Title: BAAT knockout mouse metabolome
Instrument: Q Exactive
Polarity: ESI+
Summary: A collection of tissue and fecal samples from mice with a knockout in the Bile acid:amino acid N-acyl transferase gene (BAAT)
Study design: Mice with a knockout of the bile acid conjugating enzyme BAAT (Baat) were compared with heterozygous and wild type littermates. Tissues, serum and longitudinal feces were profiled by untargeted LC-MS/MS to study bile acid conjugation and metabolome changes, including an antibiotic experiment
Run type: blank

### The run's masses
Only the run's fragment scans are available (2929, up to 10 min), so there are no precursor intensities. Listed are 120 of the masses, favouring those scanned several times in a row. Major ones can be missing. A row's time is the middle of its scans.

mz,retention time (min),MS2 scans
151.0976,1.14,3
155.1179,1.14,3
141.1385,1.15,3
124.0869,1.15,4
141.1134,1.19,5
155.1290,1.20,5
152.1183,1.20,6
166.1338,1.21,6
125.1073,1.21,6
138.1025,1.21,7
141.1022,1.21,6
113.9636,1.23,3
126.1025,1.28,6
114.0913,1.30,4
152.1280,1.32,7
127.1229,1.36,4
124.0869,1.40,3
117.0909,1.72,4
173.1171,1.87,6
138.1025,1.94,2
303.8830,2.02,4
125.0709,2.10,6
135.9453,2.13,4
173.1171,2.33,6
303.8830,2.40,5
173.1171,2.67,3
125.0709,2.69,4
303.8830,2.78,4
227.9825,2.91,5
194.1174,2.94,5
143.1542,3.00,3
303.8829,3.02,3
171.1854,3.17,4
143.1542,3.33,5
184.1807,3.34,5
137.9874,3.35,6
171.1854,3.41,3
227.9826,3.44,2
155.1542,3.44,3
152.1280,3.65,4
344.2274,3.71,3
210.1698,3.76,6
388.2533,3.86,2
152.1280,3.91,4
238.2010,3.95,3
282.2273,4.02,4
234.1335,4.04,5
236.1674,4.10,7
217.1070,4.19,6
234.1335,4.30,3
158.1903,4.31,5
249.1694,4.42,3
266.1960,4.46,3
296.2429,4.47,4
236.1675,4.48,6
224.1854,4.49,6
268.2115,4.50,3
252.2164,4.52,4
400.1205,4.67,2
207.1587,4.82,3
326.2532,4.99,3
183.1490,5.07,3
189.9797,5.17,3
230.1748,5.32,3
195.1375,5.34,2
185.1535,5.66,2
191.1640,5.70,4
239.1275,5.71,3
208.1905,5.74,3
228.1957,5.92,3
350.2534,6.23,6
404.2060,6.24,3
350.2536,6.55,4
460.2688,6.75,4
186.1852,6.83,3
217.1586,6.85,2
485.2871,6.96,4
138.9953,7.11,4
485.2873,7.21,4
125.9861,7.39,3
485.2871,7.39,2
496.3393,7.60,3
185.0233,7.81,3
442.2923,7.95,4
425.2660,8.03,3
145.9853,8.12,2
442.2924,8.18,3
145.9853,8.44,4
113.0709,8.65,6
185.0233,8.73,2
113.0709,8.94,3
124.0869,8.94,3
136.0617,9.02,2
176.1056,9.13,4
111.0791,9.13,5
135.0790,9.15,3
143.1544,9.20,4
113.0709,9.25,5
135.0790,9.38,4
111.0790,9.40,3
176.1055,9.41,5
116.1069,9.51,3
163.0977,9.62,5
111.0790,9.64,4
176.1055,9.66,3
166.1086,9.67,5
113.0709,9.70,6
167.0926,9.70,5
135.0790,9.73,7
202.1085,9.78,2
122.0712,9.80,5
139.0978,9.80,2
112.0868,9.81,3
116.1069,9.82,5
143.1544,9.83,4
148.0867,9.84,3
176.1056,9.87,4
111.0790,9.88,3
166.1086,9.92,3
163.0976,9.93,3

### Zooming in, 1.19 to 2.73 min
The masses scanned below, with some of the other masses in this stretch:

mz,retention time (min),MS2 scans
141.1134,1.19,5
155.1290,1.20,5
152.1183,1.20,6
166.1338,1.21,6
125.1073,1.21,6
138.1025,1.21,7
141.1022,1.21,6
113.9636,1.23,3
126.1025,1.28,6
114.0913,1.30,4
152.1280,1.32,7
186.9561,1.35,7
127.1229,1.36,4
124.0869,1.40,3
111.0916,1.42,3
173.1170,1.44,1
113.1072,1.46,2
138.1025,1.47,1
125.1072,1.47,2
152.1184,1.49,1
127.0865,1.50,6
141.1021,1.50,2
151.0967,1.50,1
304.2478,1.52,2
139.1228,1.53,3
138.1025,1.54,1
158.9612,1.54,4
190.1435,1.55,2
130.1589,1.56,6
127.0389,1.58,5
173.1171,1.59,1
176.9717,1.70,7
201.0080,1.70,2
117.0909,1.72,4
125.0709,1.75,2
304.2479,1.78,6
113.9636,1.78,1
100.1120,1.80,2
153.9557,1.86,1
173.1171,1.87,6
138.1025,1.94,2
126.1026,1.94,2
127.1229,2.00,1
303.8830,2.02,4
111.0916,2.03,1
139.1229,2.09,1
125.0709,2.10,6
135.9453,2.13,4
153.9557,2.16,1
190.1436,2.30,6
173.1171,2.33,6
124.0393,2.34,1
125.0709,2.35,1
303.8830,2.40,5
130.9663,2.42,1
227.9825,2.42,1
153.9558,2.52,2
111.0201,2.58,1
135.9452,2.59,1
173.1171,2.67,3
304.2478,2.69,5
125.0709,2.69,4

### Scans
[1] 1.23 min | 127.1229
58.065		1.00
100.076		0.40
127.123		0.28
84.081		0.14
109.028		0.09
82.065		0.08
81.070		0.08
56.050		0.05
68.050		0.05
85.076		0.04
Composition C7H15N2+; not identified further. Confidence 0.99.
Assigned peaks: 56.050 C3H6N+ loss of C4H9N; 58.065 C3H8N+ loss of C4H7N; 68.050 C4H6N+ loss of C3H9N; 81.070 C6H9+ loss of CH6N2; 82.065 C5H8N+ loss of C2H7N; 84.081 C5H10N+ loss of C2H5N; 127.123 C7H15N2+ (precursor)

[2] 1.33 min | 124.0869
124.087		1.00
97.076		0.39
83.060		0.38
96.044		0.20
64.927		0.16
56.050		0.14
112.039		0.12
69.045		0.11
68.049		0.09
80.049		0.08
Composition C6H10N3+; not identified further. Confidence 1.00.
Assigned peaks: 56.050 C3H6N+ loss of C3H4N2; 68.049 C4H6N+ loss of C2H4N2; 69.045 C3H5N2+ loss of C3H5N; 80.049 C5H6N+ loss of CH4N2; 83.060 C4H7N2+ loss of C2H3N; 97.076 C5H9N2+ loss of HCN; 124.087 C6H10N3+ (precursor)

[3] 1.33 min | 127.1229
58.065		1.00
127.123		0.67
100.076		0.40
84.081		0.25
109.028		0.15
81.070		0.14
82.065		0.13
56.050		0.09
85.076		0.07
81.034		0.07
Composition C7H15N2+; not identified further. Confidence 0.99.
Assigned peaks: 56.050 C3H6N+ loss of C4H9N; 58.065 C3H8N+ loss of C4H7N; 81.070 C6H9+ loss of CH6N2; 82.065 C5H8N+ loss of C2H7N; 84.081 C5H10N+ loss of C2H5N; 85.076 C4H9N2+ loss of C3H6; 127.123 C7H15N2+ (precursor)

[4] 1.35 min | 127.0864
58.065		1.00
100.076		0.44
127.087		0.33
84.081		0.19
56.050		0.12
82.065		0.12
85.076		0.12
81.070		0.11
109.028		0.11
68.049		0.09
C6H11N2O+; most likely C6H10N2O as [M+H]+. No structure assigned. Confidence 0.83.
Assigned peaks: 56.050 C3H6N+ loss of C3H5NO; 58.065 C3H8N+ loss of C3H3NO; 68.049 C4H6N+ loss of C2H5NO; 82.065 C5H8N+ loss of CH3NO; 84.081 C5H10N+ loss of HNCO; 85.076 C4H9N2+ loss of C2H2O; 100.076 C5H10NO+ loss of HCN; 127.087 C6H11N2O+ (precursor)

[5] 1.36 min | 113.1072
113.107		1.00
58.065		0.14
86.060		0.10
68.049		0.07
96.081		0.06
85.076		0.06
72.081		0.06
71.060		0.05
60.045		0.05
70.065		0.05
Composition C6H13N2+; not identified further. Confidence 1.00.
Assigned peaks: 58.065 C3H8N+ loss of C3H5N; 68.049 C4H6N+ loss of C2H7N; 70.065 C4H8N+ loss of C2H5N; 71.060 C3H7N2+ loss of C3H6; 72.081 C4H10N+ loss of C2H3N; 85.076 C4H9N2+ loss of C2H4; 96.081 C6H10N+ loss of NH3; 113.107 C6H13N2+ (precursor)

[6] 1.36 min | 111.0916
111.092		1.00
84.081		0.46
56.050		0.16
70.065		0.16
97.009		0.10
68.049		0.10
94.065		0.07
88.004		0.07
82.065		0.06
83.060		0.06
Composition C6H11N2+; not identified further. Confidence 1.00.
Assigned peaks: 56.050 C3H6N+ loss of C3H5N; 68.049 C4H6N+ loss of C2H5N; 70.065 C4H8N+ loss of C2H3N; 82.065 C5H8N+ loss of CH3N; 83.060 C4H7N2+ loss of C2H4; 84.081 C5H10N+ loss of HCN; 94.065 C6H8N+ loss of NH3; 111.092 C6H11N2+ (precursor)

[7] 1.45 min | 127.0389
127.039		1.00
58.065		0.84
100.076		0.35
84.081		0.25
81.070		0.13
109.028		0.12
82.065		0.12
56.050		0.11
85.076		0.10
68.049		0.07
Losses from the precursor: H2O to 109.028. Small ions: 109.028 C6H5O2+. No confident formula. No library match.

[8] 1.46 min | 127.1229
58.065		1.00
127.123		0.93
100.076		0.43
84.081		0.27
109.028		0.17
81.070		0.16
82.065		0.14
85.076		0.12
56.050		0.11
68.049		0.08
Composition C7H15N2+; not identified further. Confidence 0.99.
Assigned peaks: 56.050 C3H6N+ loss of C4H9N; 58.065 C3H8N+ loss of C4H7N; 68.049 C4H6N+ loss of C3H9N; 81.070 C6H9+ loss of CH6N2; 82.065 C5H8N+ loss of C2H7N; 84.081 C5H10N+ loss of C2H5N; 85.076 C4H9N2+ loss of C3H6; 127.123 C7H15N2+ (precursor)

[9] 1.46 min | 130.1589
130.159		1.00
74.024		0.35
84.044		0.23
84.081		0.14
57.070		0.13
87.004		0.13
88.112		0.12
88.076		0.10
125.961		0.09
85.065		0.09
Ion formula probably C8H20N+.

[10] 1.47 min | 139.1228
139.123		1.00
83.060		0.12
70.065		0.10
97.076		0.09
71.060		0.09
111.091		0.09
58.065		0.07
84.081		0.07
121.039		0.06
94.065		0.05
Composition C8H15N2+; not identified further. Confidence 0.95.
Assigned peaks: 58.065 C3H8N+ loss of C5H7N; 70.065 C4H8N+ loss of C4H7N; 71.060 C3H7N2+ loss of C5H8; 83.060 C4H7N2+ loss of C4H8; 84.081 C5H10N+ loss of C3H5N; 94.065 C6H8N+ loss of C2H7N; 97.076 C5H9N2+ loss of C3H6; 111.091 C6H11N2+ loss of C2H4; 139.123 C8H15N2+ (precursor)

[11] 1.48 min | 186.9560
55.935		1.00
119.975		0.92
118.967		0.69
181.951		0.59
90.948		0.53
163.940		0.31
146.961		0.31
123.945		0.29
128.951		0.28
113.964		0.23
Likely inorganic or metal-containing ion. Confidence 0.80.

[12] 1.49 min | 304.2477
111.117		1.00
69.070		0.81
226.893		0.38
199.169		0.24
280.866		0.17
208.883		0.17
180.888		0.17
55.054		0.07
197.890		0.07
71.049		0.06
Likely 2,2,4-Trimethyl-1,3-pentadienol diisobutyrate, CC(C)C(=O)OCC(C)(C)C(OC(=O)C(C)C)C(C)C (C16H30O4, [M+NH4]+). Confidence 0.72. Class: Carboxylic acids and derivatives.
Assigned peaks: 55.054 C4H7+; 69.070 C5H9+; 71.049 C4H7O+; 111.117 C8H15+; 199.169 C12H23O2+
Chance of each structure for C16H30O4 [M+NH4]+: 2,2,4-Trimethyl-1,3-pentadienol diisobutyrate, CC(C)C(=O)OCC(C)(C)C(OC(=O)C(C)C)C(C)C (0.72); (3-butanoyloxy-2,2,4-trimethylpentyl) butanoate, CCCC(=O)OCC(C)(C)C(OC(=O)CCC)C(C)C (0.10); 2,4,4-trimethylpentane-1,3-diyl bis(2-methylpropanoate), CC(C)C(=O)OCC(C)C(OC(=O)C(C)C)C(C)(C)C (0.05); something else (0.13)

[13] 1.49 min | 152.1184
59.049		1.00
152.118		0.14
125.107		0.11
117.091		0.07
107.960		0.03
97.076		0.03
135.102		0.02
Composition C8H14N3+; not identified further. A better scan would help confirm this.

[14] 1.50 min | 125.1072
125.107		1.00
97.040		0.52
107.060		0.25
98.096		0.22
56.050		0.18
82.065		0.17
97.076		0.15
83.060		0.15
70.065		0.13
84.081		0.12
Composition C7H13N2+; not identified further. Confidence 1.00.
Assigned peaks: 56.050 C3H6N+ loss of C4H7N; 70.065 C4H8N+ loss of C3H5N; 82.065 C5H8N+ loss of C2H5N; 83.060 C4H7N2+ loss of C3H6; 84.081 C5H10N+ loss of C2H3N; 97.076 C5H9N2+ loss of C2H4; 98.096 C6H12N+ loss of HCN; 125.107 C7H13N2+ (precursor)

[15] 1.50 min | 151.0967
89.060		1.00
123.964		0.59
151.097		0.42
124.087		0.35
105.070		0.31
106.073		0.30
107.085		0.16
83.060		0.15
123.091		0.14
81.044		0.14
Composition C6H15O4+; not identified further. A better scan would help confirm this. Some main peaks are unassigned, so the spectrum may be mixed.

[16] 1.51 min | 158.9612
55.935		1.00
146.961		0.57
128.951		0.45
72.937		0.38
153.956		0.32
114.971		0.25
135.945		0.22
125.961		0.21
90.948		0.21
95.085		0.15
Likely inorganic or metal-containing ion. Confidence 0.80.

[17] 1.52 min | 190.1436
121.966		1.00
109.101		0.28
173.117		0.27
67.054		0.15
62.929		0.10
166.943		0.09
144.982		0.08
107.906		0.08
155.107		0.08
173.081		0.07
C9H20NO3+; most likely C9H16O3 as [M+NH4]+. No structure assigned. Some main peaks are unassigned, so the spectrum may be mixed.

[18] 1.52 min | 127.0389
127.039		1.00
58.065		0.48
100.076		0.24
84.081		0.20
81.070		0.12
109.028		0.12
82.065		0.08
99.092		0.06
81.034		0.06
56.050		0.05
Losses from the precursor: H2O to 109.028, CH2O2 to 81.034. Small ions: 109.028 C6H5O2+, 81.034 C5H5O+. No confident formula. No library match.

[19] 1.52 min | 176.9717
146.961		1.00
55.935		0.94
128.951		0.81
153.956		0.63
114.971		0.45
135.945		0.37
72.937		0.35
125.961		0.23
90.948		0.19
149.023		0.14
Likely inorganic or metal-containing ion. Confidence 0.80.

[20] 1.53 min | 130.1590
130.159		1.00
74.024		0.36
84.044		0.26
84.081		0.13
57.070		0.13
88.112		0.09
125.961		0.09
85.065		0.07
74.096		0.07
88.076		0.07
Ion formula probably C8H20N+.

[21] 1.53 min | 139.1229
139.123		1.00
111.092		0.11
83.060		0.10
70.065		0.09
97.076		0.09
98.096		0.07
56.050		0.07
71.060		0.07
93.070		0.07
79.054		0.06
Ion formula probably C8H15N2+. Confidence 0.82.
Assigned peaks: 56.050 C3H6N+ loss of C5H9N; 70.065 C4H8N+ loss of C4H7N; 71.060 C3H7N2+ loss of C5H8; 79.054 C6H7+ loss of C2H8N2; 83.060 C4H7N2+ loss of C4H8; 93.070 C7H9+ loss of CH6N2; 97.076 C5H9N2+ loss of C3H6; 98.096 C6H12N+ loss of C2H3N; 111.092 C6H11N2+ loss of C2H4; 139.123 C8H15N2+ (precursor)

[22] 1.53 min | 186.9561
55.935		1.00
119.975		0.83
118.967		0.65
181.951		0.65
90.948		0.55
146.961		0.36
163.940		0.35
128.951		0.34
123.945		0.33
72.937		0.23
Likely inorganic or metal-containing ion. Confidence 0.80.

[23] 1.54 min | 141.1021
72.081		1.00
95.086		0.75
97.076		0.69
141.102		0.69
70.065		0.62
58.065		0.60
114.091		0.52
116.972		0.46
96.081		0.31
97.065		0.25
C7H13N2O+; most likely C7H12N2O as [M+H]+. No structure assigned. Confidence 0.82.
Assigned peaks: 58.065 C3H8N+ loss of C4H5NO; 70.065 C4H8N+ loss of C3H5NO; 72.081 C4H10N+ loss of C3H3NO; 96.081 C6H10N+ loss of CH3NO; 97.065 C6H9O+ loss of CH4N2; 97.076 C5H9N2+ loss of C2H4O; 114.091 C6H12NO+ loss of HCN; 141.102 C7H13N2O+ (precursor)

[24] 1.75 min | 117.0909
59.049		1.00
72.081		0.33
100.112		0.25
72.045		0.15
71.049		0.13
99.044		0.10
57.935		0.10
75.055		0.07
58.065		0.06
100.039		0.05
Composition C6H13O2+; not identified further. Confidence 1.00.
Assigned peaks: 59.049 C3H7O+ loss of C3H6O; 71.049 C4H7O+ loss of C2H6O

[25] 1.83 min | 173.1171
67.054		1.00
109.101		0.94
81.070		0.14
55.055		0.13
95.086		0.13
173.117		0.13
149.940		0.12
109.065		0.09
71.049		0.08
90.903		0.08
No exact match. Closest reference: FA 9:2 ([M+H]+ 155.1067), shifted by +18.0106 (+H2O). 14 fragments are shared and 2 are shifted. That gives C9H17O3+. The link is tentative.
Assigned peaks: 55.055 C4H7+; 67.054 C5H7+; 71.049 C4H7O+; 81.070 C6H9+ loss of C3H8O3; 95.086 C7H11+ loss of C2H6O3; 109.065 C7H9O+; 109.101 C8H13+ loss of CH2O2 + H2O; 173.117 C9H17O3+ (precursor)

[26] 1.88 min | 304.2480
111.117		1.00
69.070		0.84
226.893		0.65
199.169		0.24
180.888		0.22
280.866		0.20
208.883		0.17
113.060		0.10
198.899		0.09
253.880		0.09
Likely 2,2,4-Trimethyl-1,3-pentadienol diisobutyrate, CC(C)C(=O)OCC(C)(C)C(OC(=O)C(C)C)C(C)C (C16H30O4, [M+NH4]+). Confidence 0.72. Class: Carboxylic acids and derivatives.
Assigned peaks: 69.070 C5H9+; 111.117 C8H15+; 113.060 C6H9O2+; 199.169 C12H23O2+
Chance of each structure for C16H30O4 [M+NH4]+: 2,2,4-Trimethyl-1,3-pentadienol diisobutyrate, CC(C)C(=O)OCC(C)(C)C(OC(=O)C(C)C)C(C)C (0.72); (3-butanoyloxy-2,2,4-trimethylpentyl) butanoate, CCCC(=O)OCC(C)(C)C(OC(=O)CCC)C(C)C (0.10); 2,4,4-trimethylpentane-1,3-diyl bis(2-methylpropanoate), CC(C)C(=O)OCC(C)C(OC(=O)C(C)C)C(C)(C)C (0.05); something else (0.13)

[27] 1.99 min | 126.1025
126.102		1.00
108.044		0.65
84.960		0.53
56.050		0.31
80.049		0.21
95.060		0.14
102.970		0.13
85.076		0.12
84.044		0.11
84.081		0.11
C6H12N3+; most likely C6H11N3 as [M+H]+. No structure assigned.

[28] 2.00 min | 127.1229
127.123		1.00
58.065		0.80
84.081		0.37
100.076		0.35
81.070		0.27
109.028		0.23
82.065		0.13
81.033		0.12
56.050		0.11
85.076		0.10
Composition C7H15N2+; not identified further. Confidence 0.99.
Assigned peaks: 56.050 C3H6N+ loss of C4H9N; 58.065 C3H8N+ loss of C4H7N; 81.070 C6H9+ loss of CH6N2; 82.065 C5H8N+ loss of C2H7N; 84.081 C5H10N+ loss of C2H5N; 85.076 C4H9N2+ loss of C3H6; 127.123 C7H15N2+ (precursor)

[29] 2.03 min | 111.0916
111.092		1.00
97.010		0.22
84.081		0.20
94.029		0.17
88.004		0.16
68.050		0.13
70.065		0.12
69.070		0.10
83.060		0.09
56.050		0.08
Composition C6H11N2+; not identified further. Confidence 1.00.
Assigned peaks: 56.050 C3H6N+ loss of C3H5N; 68.050 C4H6N+ loss of C2H5N; 69.070 C5H9+ loss of CH2N2; 70.065 C4H8N+ loss of C2H3N; 83.060 C4H7N2+ loss of C2H4; 84.081 C5H10N+ loss of HCN; 111.092 C6H11N2+ (precursor)

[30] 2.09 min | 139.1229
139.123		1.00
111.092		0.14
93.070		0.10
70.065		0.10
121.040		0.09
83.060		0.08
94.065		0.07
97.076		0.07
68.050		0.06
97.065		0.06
Composition C8H15N2+; not identified further. Confidence 0.95.
Assigned peaks: 68.050 C4H6N+ loss of C4H9N; 70.065 C4H8N+ loss of C4H7N; 83.060 C4H7N2+ loss of C4H8; 93.070 C7H9+ loss of CH6N2; 94.065 C6H8N+ loss of C2H7N; 97.076 C5H9N2+ loss of C3H6; 111.092 C6H11N2+ loss of C2H4; 139.123 C8H15N2+ (precursor)

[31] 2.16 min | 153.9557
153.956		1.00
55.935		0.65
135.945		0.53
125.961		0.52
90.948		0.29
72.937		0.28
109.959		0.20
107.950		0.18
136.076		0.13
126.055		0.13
Likely inorganic or metal-containing ion. Confidence 0.80.

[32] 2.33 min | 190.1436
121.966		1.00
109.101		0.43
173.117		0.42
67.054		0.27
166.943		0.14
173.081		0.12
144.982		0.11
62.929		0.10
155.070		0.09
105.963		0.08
C9H20NO3+; most likely C9H16O3 as [M+NH4]+. No structure assigned. Some main peaks are unassigned, so the spectrum may be mixed.

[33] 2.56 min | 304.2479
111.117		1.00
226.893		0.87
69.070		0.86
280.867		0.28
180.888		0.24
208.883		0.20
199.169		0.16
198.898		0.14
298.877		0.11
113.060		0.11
Likely 2,2,4-Trimethyl-1,3-pentadienol diisobutyrate, CC(C)C(=O)OCC(C)(C)C(OC(=O)C(C)C)C(C)C (C16H30O4, [M+NH4]+). Confidence 0.71. Class: Carboxylic acids and derivatives.
Assigned peaks: 69.070 C5H9+; 111.117 C8H15+; 113.060 C6H9O2+; 199.169 C12H23O2+
Chance of each structure for C16H30O4 [M+NH4]+: 2,2,4-Trimethyl-1,3-pentadienol diisobutyrate, CC(C)C(=O)OCC(C)(C)C(OC(=O)C(C)C)C(C)C (0.71); (3-butanoyloxy-2,2,4-trimethylpentyl) butanoate, CCCC(=O)OCC(C)(C)C(OC(=O)CCC)C(C)C (0.10); 2,4,4-trimethylpentane-1,3-diyl bis(2-methylpropanoate), CC(C)C(=O)OCC(C)C(OC(=O)C(C)C)C(C)(C)C (0.05); something else (0.14)

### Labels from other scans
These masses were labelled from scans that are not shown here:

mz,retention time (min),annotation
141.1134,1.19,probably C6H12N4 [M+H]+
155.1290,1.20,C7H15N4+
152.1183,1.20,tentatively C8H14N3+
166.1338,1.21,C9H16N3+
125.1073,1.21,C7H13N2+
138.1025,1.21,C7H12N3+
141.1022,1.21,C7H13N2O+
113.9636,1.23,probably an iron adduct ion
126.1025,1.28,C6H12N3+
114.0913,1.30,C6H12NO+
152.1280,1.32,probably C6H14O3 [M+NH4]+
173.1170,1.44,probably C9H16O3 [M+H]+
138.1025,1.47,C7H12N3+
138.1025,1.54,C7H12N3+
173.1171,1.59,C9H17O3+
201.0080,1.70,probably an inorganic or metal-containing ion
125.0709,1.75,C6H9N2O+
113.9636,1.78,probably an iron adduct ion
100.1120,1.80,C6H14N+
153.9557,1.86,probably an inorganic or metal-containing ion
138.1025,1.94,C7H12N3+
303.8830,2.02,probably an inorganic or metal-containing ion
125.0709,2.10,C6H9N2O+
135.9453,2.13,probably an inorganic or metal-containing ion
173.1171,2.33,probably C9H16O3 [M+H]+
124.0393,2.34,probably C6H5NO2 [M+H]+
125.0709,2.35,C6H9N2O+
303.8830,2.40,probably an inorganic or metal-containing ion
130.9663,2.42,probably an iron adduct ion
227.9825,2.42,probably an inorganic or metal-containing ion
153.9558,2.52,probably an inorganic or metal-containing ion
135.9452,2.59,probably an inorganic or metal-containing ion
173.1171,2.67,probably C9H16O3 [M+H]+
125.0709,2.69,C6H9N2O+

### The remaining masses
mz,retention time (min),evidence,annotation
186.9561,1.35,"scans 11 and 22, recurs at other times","probably an inorganic or metal-containing ion (perhaps background, or a peak's tail)"
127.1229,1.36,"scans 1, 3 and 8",C7H15N2+
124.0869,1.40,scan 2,C6H10N3+
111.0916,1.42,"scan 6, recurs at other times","C6H11N2+ (perhaps background, or a peak's tail)"
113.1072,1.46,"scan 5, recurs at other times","C6H13N2+ (perhaps background, or a peak's tail)"
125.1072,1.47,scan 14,C7H13N2+
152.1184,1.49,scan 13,probably C8H14N3+
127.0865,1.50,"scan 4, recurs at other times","probably C6H10N2O [M+H]+ (perhaps background, or a peak's tail)"
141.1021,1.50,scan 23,probably C7H12N2O [M+H]+
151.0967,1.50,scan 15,probably C6H15O4+ (the spectrum may be mixed)
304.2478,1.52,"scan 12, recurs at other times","likely 2,2,4-Trimethyl-1,3-pentadienol diisobutyrate, C16H30O4 [M+NH4]+, usually a lab contaminant (perhaps background, or a peak's tail)"
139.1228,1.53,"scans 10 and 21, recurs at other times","C8H15N2+ (perhaps background, or a peak's tail)"
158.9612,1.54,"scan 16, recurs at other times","probably an inorganic or metal-containing ion (perhaps background, or a peak's tail)"
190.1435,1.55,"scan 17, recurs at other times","probably C9H16O3 [M+NH4]+ (the spectrum may be mixed) (perhaps background, or a peak's tail)"
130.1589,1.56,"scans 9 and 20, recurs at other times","tentatively C8H20N+ (perhaps background, or a peak's tail)"
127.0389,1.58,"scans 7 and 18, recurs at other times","unlabelled (perhaps background, or a peak's tail)"
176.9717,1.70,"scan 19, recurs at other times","probably an inorganic or metal-containing ion (perhaps background, or a peak's tail)"
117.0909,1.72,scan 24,C6H13O2+
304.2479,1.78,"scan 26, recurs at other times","likely 2,2,4-Trimethyl-1,3-pentadienol diisobutyrate, C16H30O4 [M+NH4]+, usually a lab contaminant (perhaps background, or a peak's tail)"
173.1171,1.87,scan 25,C9H17O3+
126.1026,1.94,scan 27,probably C6H11N3 [M+H]+
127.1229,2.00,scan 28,C7H15N2+
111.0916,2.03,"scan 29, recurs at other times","C6H11N2+ (perhaps background, or a peak's tail)"
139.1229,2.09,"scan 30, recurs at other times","C8H15N2+ (perhaps background, or a peak's tail)"
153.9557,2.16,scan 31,probably an inorganic or metal-containing ion
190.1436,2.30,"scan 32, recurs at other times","probably C9H16O3 [M+NH4]+ (the spectrum may be mixed) (perhaps background, or a peak's tail)"
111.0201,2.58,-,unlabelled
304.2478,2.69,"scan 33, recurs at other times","likely 2,2,4-Trimethyl-1,3-pentadienol diisobutyrate, C16H30O4 [M+NH4]+, usually a lab contaminant (perhaps background, or a peak's tail)"